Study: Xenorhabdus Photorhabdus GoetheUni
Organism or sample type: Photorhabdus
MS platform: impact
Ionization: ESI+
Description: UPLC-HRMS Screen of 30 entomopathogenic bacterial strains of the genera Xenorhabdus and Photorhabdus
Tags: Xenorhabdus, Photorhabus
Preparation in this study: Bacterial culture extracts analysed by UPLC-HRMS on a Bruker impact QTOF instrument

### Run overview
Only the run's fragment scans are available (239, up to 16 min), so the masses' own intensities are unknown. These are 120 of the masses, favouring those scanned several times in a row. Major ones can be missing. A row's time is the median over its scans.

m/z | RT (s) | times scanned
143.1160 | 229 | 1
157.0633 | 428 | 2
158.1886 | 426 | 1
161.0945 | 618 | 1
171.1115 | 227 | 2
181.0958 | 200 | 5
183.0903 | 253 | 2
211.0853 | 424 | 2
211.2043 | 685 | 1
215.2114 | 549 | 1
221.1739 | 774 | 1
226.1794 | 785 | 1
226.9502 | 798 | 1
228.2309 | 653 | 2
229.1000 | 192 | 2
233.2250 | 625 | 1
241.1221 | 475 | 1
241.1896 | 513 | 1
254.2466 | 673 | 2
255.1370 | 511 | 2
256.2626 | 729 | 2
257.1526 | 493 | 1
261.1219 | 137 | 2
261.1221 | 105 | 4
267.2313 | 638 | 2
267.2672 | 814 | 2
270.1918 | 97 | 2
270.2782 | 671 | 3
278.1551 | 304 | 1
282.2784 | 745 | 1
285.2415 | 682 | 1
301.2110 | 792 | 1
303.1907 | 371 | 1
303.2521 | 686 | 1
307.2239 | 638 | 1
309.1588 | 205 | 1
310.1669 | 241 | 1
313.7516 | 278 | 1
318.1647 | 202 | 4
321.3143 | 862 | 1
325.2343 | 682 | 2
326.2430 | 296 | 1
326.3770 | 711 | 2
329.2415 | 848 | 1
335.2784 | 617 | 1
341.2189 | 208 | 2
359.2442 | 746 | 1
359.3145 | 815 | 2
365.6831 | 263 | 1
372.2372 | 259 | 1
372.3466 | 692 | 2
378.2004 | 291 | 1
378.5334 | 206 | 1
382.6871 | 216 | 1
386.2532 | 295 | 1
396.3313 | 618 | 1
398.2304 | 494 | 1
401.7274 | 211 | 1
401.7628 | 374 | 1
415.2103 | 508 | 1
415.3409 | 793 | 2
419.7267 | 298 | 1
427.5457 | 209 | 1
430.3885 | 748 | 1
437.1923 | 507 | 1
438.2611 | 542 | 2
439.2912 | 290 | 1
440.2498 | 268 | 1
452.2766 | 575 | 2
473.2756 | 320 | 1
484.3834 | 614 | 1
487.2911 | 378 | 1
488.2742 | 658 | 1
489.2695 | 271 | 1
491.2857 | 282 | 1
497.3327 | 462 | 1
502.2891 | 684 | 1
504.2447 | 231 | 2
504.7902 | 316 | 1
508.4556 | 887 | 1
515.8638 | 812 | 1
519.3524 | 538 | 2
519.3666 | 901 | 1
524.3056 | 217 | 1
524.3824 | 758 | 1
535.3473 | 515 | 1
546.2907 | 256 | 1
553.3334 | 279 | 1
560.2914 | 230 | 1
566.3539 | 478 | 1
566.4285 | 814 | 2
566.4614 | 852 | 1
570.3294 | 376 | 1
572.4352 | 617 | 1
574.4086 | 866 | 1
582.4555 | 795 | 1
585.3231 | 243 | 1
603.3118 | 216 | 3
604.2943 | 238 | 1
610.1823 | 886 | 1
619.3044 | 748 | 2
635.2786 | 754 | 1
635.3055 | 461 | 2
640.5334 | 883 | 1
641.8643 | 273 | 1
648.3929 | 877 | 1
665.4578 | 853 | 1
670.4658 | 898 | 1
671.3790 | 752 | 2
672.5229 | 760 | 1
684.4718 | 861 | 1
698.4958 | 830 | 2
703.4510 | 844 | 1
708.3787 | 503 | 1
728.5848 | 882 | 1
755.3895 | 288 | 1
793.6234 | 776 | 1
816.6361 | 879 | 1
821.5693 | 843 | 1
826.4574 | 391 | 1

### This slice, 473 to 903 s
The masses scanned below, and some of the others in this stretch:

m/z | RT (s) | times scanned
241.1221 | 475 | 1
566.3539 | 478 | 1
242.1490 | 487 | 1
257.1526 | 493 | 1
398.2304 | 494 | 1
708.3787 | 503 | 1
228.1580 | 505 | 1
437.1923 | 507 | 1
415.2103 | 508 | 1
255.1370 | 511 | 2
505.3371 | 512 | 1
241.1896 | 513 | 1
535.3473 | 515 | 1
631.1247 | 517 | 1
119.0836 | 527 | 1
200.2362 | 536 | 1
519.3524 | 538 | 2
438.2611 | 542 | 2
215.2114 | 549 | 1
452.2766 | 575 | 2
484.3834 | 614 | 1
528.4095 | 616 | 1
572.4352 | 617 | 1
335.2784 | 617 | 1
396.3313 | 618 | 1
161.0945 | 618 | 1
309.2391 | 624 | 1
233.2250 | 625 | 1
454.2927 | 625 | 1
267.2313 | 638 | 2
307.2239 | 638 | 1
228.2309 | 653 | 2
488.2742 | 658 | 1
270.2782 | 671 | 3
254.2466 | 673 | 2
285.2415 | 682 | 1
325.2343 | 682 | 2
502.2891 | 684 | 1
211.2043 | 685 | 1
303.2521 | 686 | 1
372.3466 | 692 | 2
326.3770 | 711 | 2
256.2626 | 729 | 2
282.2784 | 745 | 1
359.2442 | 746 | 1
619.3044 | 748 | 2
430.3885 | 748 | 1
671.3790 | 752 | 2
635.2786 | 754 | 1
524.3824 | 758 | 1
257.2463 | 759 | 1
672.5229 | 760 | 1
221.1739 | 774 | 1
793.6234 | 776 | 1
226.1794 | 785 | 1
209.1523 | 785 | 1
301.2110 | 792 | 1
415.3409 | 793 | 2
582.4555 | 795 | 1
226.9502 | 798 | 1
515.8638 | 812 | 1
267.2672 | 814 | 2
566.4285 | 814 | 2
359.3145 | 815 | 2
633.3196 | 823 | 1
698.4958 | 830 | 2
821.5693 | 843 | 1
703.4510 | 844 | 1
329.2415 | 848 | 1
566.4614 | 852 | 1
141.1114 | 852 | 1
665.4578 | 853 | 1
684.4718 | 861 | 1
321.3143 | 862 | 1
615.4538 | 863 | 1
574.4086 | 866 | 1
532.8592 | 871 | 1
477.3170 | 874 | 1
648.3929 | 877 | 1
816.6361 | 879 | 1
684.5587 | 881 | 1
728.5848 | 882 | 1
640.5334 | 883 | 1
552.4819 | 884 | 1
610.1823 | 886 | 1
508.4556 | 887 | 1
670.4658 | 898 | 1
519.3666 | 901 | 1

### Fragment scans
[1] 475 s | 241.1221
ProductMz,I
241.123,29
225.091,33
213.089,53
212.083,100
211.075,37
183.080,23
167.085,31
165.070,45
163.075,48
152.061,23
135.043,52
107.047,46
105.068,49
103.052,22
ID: Level 4: C16H17O2+.

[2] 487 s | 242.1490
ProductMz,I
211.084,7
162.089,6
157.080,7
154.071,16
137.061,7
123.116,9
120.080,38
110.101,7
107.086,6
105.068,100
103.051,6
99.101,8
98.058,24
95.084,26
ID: By mass alone: 123.116 C9H15+, 107.086 C8H11+. Ranked ion formulas (unconfirmed): C11H20N3O3+, score 0.53. Top candidate: [M+H]+ of C11H19N3O3. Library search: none.

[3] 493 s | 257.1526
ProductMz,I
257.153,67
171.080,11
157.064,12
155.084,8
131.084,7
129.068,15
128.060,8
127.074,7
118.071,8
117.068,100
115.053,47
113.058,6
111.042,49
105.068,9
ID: Best ion formula, uncertain: C17H21O2+. Another ion of the same compound would help confirm this. Confidence 0.69.

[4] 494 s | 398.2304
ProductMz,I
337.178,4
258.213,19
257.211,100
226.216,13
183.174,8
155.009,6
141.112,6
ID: Assigned product ions: 337.178 C15H30O6P+, 257.211 C15H29O3+, 226.216 C14H28NO+, 183.174 C12H23O+. LPE 12:0, C17H36NO7P, [M+H]+; lysophosphatidylethanolamine by its class-specific fragments.

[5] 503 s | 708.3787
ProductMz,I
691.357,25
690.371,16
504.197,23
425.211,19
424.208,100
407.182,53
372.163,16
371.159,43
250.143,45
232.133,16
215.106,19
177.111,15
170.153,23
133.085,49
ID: Fragment formulas: 691.357 C41H45F2N6O2+, 690.371 C41H46F2N7O+, 504.197 C31H24F2N5+, 170.153 C10H20NO+. Ion C41H48F2N7O2+; neutral C41H47F2N7O2, RDBE 21; structure open.

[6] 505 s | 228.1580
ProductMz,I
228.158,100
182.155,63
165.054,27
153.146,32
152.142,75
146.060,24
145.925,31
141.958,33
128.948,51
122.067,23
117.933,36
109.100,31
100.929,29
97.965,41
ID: Best ion formula, uncertain: C12H22NO3+. Much of the strong signal is not assigned to this ion.

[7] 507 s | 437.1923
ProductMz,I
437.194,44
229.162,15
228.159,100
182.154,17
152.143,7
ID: Composition C24H30NaO6+; not identified further. Another ion of the same compound would help confirm this. Much of the strong signal is not assigned to this ion.

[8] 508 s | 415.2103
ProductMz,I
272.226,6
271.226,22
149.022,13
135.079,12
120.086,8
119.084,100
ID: Likely formula C24H30O6 ([M+H]+, ion C24H31O6+). Confidence 0.82.

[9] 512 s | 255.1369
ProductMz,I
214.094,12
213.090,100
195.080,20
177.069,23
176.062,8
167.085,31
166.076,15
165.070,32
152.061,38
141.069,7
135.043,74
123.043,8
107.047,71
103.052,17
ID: Precursor ion composition C17H19O2+; no structure assigned.

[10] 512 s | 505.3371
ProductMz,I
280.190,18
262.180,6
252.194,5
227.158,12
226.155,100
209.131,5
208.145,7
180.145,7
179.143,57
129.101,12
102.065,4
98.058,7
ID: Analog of *N=C(C(=O)NC1CC(O)CCNC(=O)C=CC(C)NC1=O)C(C)O with * = one 12:1 acyl chain; mass difference -15.9949, -O. So [M+H]+ of C27H44N4O5. Probably one oxygen fewer (a deoxy form); the site is not known. The formula is firmer than the structure.

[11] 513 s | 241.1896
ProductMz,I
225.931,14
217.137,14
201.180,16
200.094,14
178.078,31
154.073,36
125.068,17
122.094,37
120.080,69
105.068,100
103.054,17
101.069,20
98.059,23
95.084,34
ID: By mass alone: 101.069 C4H9N2O+. Ranked ion formulas (unconfirmed): C13H25N2O2+, score 0.29. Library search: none.

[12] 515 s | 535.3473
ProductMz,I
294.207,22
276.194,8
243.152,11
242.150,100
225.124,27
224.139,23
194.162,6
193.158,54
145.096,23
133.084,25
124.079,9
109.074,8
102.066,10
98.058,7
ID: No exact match. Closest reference: *N=C(C(=O)NC1CC(O)CCNC(=O)C=CC(C)NC1=O)C(C)O with * = one 12:1 acyl chain ([M+H]+ 521.3334), shifted by +14.0157 (+CH2). Likely C28H46N4O6, observed as [M+H]+. Likely change: one more CH2 (methylated form or homolog). Treat the relationship as a lead only.

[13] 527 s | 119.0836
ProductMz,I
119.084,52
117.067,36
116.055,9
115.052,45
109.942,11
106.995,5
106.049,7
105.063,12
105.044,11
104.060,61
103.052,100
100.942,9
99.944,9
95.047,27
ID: Best ion formula, uncertain: C9H11+. Confidence 0.90.

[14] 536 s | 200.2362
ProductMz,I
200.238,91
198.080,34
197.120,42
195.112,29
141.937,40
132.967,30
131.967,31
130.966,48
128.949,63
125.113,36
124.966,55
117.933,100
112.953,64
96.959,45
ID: Best ion formula, uncertain: C13H30N+. Much of the strong signal is not assigned to this ion.

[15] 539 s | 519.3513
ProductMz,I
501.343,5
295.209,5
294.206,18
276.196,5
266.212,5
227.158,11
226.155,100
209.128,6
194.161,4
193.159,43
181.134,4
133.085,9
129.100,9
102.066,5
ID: Likely formula C28H46N4O5 ([M+H]+, ion C28H47N4O5+). Confidence 0.99. Class: Carboxylic acids and derivatives.
Candidates, with the chance of each:
CC(C)CCCCCC=CC=CC(=O)NC(C(=O)NC1CCCCNC(=O)C=CC(C)NC1=O)C(C)O as [M+H]+, p=43%
CC(C)CCCCCC=CC=CC(=O)NC(C(=O)NC1CC(O)CCNC(=O)CCC(C)NC1=O)C(C)O as [M+H-H2O]+, p=6%
something else, p=51%

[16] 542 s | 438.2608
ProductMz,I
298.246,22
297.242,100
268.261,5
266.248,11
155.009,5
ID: LPE 15:1, C20H40NO7P, [M+H]+; lysophosphatidylethanolamine by its class-specific fragments.

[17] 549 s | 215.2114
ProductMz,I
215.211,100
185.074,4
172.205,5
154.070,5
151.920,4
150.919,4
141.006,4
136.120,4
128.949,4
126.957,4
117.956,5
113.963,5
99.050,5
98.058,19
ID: Losses from the precursor: HNCO to 172.205. By mass alone: 172.205 C11H26N+. Formula: undetermined. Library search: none.

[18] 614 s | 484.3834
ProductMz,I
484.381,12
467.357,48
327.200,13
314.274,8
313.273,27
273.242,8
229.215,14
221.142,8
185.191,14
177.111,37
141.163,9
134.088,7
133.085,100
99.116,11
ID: Losses from the precursor: NH3 to 467.357. [M+NH4]+ of C24H50O8; a weak lead is CCCCCCCCCCOCCOCCOCCOCCOCCOCCOCCO or something close to it. Confidence 0.52. Class: Organooxygen compounds.

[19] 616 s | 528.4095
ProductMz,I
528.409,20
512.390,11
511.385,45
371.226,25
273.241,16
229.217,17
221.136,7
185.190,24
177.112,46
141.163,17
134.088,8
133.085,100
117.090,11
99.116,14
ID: Likely formula C26H54O9 ([M+NH4]+, ion C26H58NO9+). Confidence 0.94.
Candidates for C26H54O9 [M+NH4]+, with the chance of each:
CCCCCCCCCCOCCOCCOCCOCCOCCOCCOCCOCCO, p=53%
CC(C)CCCCCCCOCCOCCOCCOCCOCCOCCOCCOCCO, p=4%
something else, p=43%

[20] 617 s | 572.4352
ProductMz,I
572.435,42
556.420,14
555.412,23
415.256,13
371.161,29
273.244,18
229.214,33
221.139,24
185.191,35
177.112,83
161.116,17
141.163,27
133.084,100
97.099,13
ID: Best ion formula, uncertain: C28H62NO10+. Confidence 0.86. Class: Organooxygen compounds.

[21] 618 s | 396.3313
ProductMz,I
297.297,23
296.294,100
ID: Formula: undetermined. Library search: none.

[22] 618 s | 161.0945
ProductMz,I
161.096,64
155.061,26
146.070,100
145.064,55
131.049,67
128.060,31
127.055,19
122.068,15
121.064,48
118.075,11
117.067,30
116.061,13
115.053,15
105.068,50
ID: Fragments: 145.064 C10H9O+, 131.049 C9H7O+, 121.064 C8H9O+, 105.068 C8H9+. Composition C11H13O+; not identified further. Confidence 1.00.

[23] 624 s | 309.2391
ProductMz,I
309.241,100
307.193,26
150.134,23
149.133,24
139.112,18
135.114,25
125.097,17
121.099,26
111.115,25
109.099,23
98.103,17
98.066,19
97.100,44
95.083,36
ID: Best ion formula, uncertain: C19H33O3+. The call may need more than this one scan.

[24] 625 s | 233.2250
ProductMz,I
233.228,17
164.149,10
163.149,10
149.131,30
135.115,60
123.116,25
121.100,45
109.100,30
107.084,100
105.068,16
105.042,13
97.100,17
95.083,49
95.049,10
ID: Best ion formula, uncertain: C17H29+. Confidence 0.63.

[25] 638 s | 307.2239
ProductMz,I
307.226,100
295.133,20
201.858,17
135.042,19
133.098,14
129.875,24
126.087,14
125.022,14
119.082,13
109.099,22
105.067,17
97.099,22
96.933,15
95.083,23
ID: Best ion formula, uncertain: C19H31O3+. The call may need more than this one scan.

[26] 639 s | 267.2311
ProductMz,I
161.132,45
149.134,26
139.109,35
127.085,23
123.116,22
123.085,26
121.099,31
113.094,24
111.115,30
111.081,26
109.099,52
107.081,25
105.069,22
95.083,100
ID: Assigned ions: 139.109 C9H15O+, 121.099 C9H13+, 111.115 C8H15+, 111.081 C7H11O+, 109.099 C8H13+, 95.083 C7H11+. Composition C17H31O2+; not identified further. Confidence 0.91.

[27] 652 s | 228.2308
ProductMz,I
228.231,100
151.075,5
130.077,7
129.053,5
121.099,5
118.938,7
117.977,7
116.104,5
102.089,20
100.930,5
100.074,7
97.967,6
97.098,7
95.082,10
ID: Peaks explained: 121.099 C9H13+, 116.104 C6H14NO+, 102.089 C5H12NO+, 100.074 C5H10NO+. Best ion formula, uncertain: C14H30NO+.

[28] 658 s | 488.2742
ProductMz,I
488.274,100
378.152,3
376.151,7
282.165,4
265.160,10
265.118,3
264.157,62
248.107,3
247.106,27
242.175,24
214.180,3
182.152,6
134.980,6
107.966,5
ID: Ranked ion formulas (unconfirmed): C24H43NO7P+, score 0.16. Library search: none.

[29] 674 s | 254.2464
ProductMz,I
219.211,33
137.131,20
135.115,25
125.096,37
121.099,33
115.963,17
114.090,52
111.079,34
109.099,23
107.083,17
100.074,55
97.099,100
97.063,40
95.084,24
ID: Tentatively the lipid FA 16:1 amide (C16H31NO, [M+H]+). Confidence 0.60.

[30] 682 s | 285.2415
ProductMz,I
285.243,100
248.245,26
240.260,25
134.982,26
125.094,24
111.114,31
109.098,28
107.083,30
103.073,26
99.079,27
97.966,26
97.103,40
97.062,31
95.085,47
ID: Fragments: 111.114 C8H15+, 109.098 C8H13+, 107.083 C8H11+, 95.085 C7H11+. Best ion formula, uncertain: C17H33O3+. Much of the strong signal is not assigned to this ion.

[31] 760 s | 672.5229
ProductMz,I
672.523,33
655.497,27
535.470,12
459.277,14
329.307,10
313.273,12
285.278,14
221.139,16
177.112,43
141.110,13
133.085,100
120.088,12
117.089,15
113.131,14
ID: Likely formula C34H70O11 ([M+NH4]+, ion C34H74NO11+). Confidence 0.91. Class: Organooxygen compounds.
Candidates for C34H70O11 [M+NH4]+, with the chance of each:
CCCCCCCCCCCCCCOCCOCCOCCOCCOCCOCCOCCOCCOCCOCCO, p=51%
something else, p=49%

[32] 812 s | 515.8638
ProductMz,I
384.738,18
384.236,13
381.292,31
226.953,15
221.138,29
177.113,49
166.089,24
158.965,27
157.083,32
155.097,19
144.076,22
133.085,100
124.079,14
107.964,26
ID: Formula: undetermined. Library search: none.

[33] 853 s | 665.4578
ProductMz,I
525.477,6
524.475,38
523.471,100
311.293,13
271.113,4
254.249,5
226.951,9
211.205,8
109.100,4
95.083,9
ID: Best ion formula, uncertain: C36H66NaO9+. The call may need more than this one scan. Confidence 0.73.

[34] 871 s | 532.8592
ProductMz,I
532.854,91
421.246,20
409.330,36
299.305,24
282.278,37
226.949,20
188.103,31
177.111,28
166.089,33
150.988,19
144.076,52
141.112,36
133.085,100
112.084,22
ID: Formula: undetermined. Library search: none.

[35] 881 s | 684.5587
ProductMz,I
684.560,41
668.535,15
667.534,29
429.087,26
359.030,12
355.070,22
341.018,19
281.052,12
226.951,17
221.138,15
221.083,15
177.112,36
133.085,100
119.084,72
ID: Losses from the precursor: NH3 to 667.534. Ranked ion formulas (unconfirmed): C42H74N3O4+, score 0.10. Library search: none.

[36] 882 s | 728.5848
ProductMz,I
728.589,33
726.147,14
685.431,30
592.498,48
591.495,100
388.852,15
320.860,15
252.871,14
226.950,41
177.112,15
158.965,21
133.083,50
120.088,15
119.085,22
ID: Best ion formula, uncertain: C38H82NO11+. Confidence 0.58.

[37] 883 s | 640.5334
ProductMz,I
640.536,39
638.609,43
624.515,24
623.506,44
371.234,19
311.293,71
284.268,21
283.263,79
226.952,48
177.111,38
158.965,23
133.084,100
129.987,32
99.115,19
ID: Losses from the precursor: NH3 to 623.506. Likely formula C34H70O9 ([M+NH4]+, ion C34H74NO9+). Confidence 0.75.
Candidates for C34H70O9 [M+NH4]+, with the chance of each:
CCCCCCCCCCCCCCCCCCOCCOCCOCCOCCOCCOCCOCCOCCO, p=32%
something else, p=68%

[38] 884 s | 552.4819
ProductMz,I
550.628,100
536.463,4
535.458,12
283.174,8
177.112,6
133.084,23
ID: Likely formula C30H62O7 ([M+NH4]+, ion C30H66NO7+). Much of the strong signal is not assigned to this ion.

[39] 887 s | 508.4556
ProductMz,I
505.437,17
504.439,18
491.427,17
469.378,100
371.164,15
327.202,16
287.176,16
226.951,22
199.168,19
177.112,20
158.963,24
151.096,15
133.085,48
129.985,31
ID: Losses from the precursor: NH3 to 491.427. Fragments: 491.427 C28H59O6+, 199.168 C12H23O2+, 151.096 C6H15O4+. Best ion formula, uncertain: C28H62NO6+. Much of the strong signal is not assigned to this ion.

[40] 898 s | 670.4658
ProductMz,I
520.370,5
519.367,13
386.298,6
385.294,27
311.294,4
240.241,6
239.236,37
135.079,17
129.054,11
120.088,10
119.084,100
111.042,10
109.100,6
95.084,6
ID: Assigned ions: 519.367 C31H51O6+, 239.236 C16H31O+, 135.079 C9H11O+, 119.084 C9H11+. Best ion formula, uncertain: C40H64NO7+. Confidence 0.70.

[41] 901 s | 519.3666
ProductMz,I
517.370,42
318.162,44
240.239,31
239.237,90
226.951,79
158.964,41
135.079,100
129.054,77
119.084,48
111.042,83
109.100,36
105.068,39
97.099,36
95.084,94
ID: Best ion formula, uncertain: C31H51O6+. Confidence 0.54.

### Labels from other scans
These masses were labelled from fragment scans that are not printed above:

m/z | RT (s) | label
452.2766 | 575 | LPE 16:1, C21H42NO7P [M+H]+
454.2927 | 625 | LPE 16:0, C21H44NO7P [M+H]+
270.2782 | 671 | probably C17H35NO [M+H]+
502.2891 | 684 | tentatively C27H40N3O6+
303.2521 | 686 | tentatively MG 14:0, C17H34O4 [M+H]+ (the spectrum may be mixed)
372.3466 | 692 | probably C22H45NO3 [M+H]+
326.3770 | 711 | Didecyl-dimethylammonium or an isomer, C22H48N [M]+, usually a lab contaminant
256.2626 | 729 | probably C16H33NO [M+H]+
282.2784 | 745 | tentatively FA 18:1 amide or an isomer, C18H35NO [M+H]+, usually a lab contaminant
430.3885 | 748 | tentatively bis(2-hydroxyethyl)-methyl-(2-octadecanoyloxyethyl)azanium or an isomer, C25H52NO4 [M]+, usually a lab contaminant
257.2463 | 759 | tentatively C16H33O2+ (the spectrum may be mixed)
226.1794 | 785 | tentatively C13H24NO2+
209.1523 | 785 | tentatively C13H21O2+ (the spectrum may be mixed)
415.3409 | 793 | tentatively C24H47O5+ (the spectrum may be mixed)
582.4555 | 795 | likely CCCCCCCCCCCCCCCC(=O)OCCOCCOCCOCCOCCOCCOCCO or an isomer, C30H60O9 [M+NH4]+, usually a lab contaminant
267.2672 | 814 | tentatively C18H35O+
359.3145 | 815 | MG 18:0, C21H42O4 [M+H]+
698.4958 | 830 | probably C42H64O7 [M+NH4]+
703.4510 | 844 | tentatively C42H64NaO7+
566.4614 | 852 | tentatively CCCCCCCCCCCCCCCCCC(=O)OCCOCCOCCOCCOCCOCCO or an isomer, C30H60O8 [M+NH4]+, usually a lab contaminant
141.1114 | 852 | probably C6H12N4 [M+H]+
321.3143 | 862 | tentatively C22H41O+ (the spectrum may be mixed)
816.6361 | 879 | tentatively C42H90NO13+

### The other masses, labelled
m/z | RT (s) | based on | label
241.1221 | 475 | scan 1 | C16H17O2+
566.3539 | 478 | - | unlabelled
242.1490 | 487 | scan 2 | unlabelled
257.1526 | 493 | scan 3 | tentatively C17H21O2+
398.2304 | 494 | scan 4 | LPE 12:0, C17H36NO7P [M+H]+
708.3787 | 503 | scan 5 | C41H48F2N7O2+
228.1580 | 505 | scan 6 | tentatively C12H22NO3+ (the spectrum may be mixed)
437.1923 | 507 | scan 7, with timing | probably [M+Na]+ of the molecule that gives 415.2103 (C24H30O6)
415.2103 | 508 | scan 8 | probably C24H30O6 [M+H]+
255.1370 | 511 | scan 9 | C17H19O2+
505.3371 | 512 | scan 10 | probably C27H44N4O5 [M+H]+
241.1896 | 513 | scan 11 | unlabelled
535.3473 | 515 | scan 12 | probably C28H46N4O6 [M+H]+
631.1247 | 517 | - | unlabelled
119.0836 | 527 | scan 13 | tentatively C9H11+
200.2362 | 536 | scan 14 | tentatively C13H30N+ (the spectrum may be mixed)
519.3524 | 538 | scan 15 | probably C28H46N4O5 [M+H]+
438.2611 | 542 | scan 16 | LPE 15:1, C20H40NO7P [M+H]+
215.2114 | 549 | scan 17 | unlabelled
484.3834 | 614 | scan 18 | tentatively CCCCCCCCCCOCCOCCOCCOCCOCCOCCOCCO or an isomer, C24H50O8 [M+NH4]+, usually a lab contaminant
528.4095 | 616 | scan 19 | probably C26H54O9 [M+NH4]+
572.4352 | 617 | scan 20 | tentatively C28H62NO10+
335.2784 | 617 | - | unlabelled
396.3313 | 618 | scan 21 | unlabelled
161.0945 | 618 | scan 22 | C11H13O+
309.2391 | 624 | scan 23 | tentatively C19H33O3+
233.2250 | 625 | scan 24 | tentatively C17H29+
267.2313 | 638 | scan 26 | C17H31O2+
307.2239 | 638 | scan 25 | tentatively C19H31O3+
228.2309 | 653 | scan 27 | tentatively C14H30NO+
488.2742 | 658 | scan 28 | unlabelled
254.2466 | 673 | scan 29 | tentatively FA 16:1 amide, C16H31NO [M+H]+
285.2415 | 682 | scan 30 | tentatively C17H33O3+ (the spectrum may be mixed)
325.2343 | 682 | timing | probably [M+Na]+ of the molecule that gives 303.2521 (tentatively MG 14:0)
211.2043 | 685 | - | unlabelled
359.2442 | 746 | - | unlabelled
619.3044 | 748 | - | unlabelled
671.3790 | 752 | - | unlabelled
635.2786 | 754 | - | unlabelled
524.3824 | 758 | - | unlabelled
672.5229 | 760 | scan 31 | probably C34H70O11 [M+NH4]+
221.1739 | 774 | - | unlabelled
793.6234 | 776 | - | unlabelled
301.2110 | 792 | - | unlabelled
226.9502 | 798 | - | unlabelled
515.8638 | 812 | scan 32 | unlabelled
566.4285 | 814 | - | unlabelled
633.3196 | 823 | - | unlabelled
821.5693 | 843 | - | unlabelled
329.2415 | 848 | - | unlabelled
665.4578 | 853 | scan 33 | tentatively C36H66NaO9+
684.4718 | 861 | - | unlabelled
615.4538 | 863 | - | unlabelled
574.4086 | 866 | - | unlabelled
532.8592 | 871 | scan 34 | unlabelled
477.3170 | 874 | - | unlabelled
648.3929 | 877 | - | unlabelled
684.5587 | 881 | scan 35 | unlabelled
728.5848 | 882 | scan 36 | tentatively C38H82NO11+
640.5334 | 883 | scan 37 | probably C34H70O9 [M+NH4]+
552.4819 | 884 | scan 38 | probably C30H62O7 [M+NH4]+ (the spectrum may be mixed)
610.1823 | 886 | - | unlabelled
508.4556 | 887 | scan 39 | tentatively C28H62NO6+ (the spectrum may be mixed)
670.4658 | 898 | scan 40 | tentatively C40H64NO7+
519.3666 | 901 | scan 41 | tentatively C31H51O6+

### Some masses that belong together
- At 508 s, 2 masses probably come from one molecule, C24H30O6: 415.2103 [M+H]+ and 437.1923 [M+Na]+.
- At 686 s, 2 masses probably come from one molecule, tentatively MG 14:0 (C17H34O4): 303.2521 [M+H]+ and 325.2343 [M+Na]+.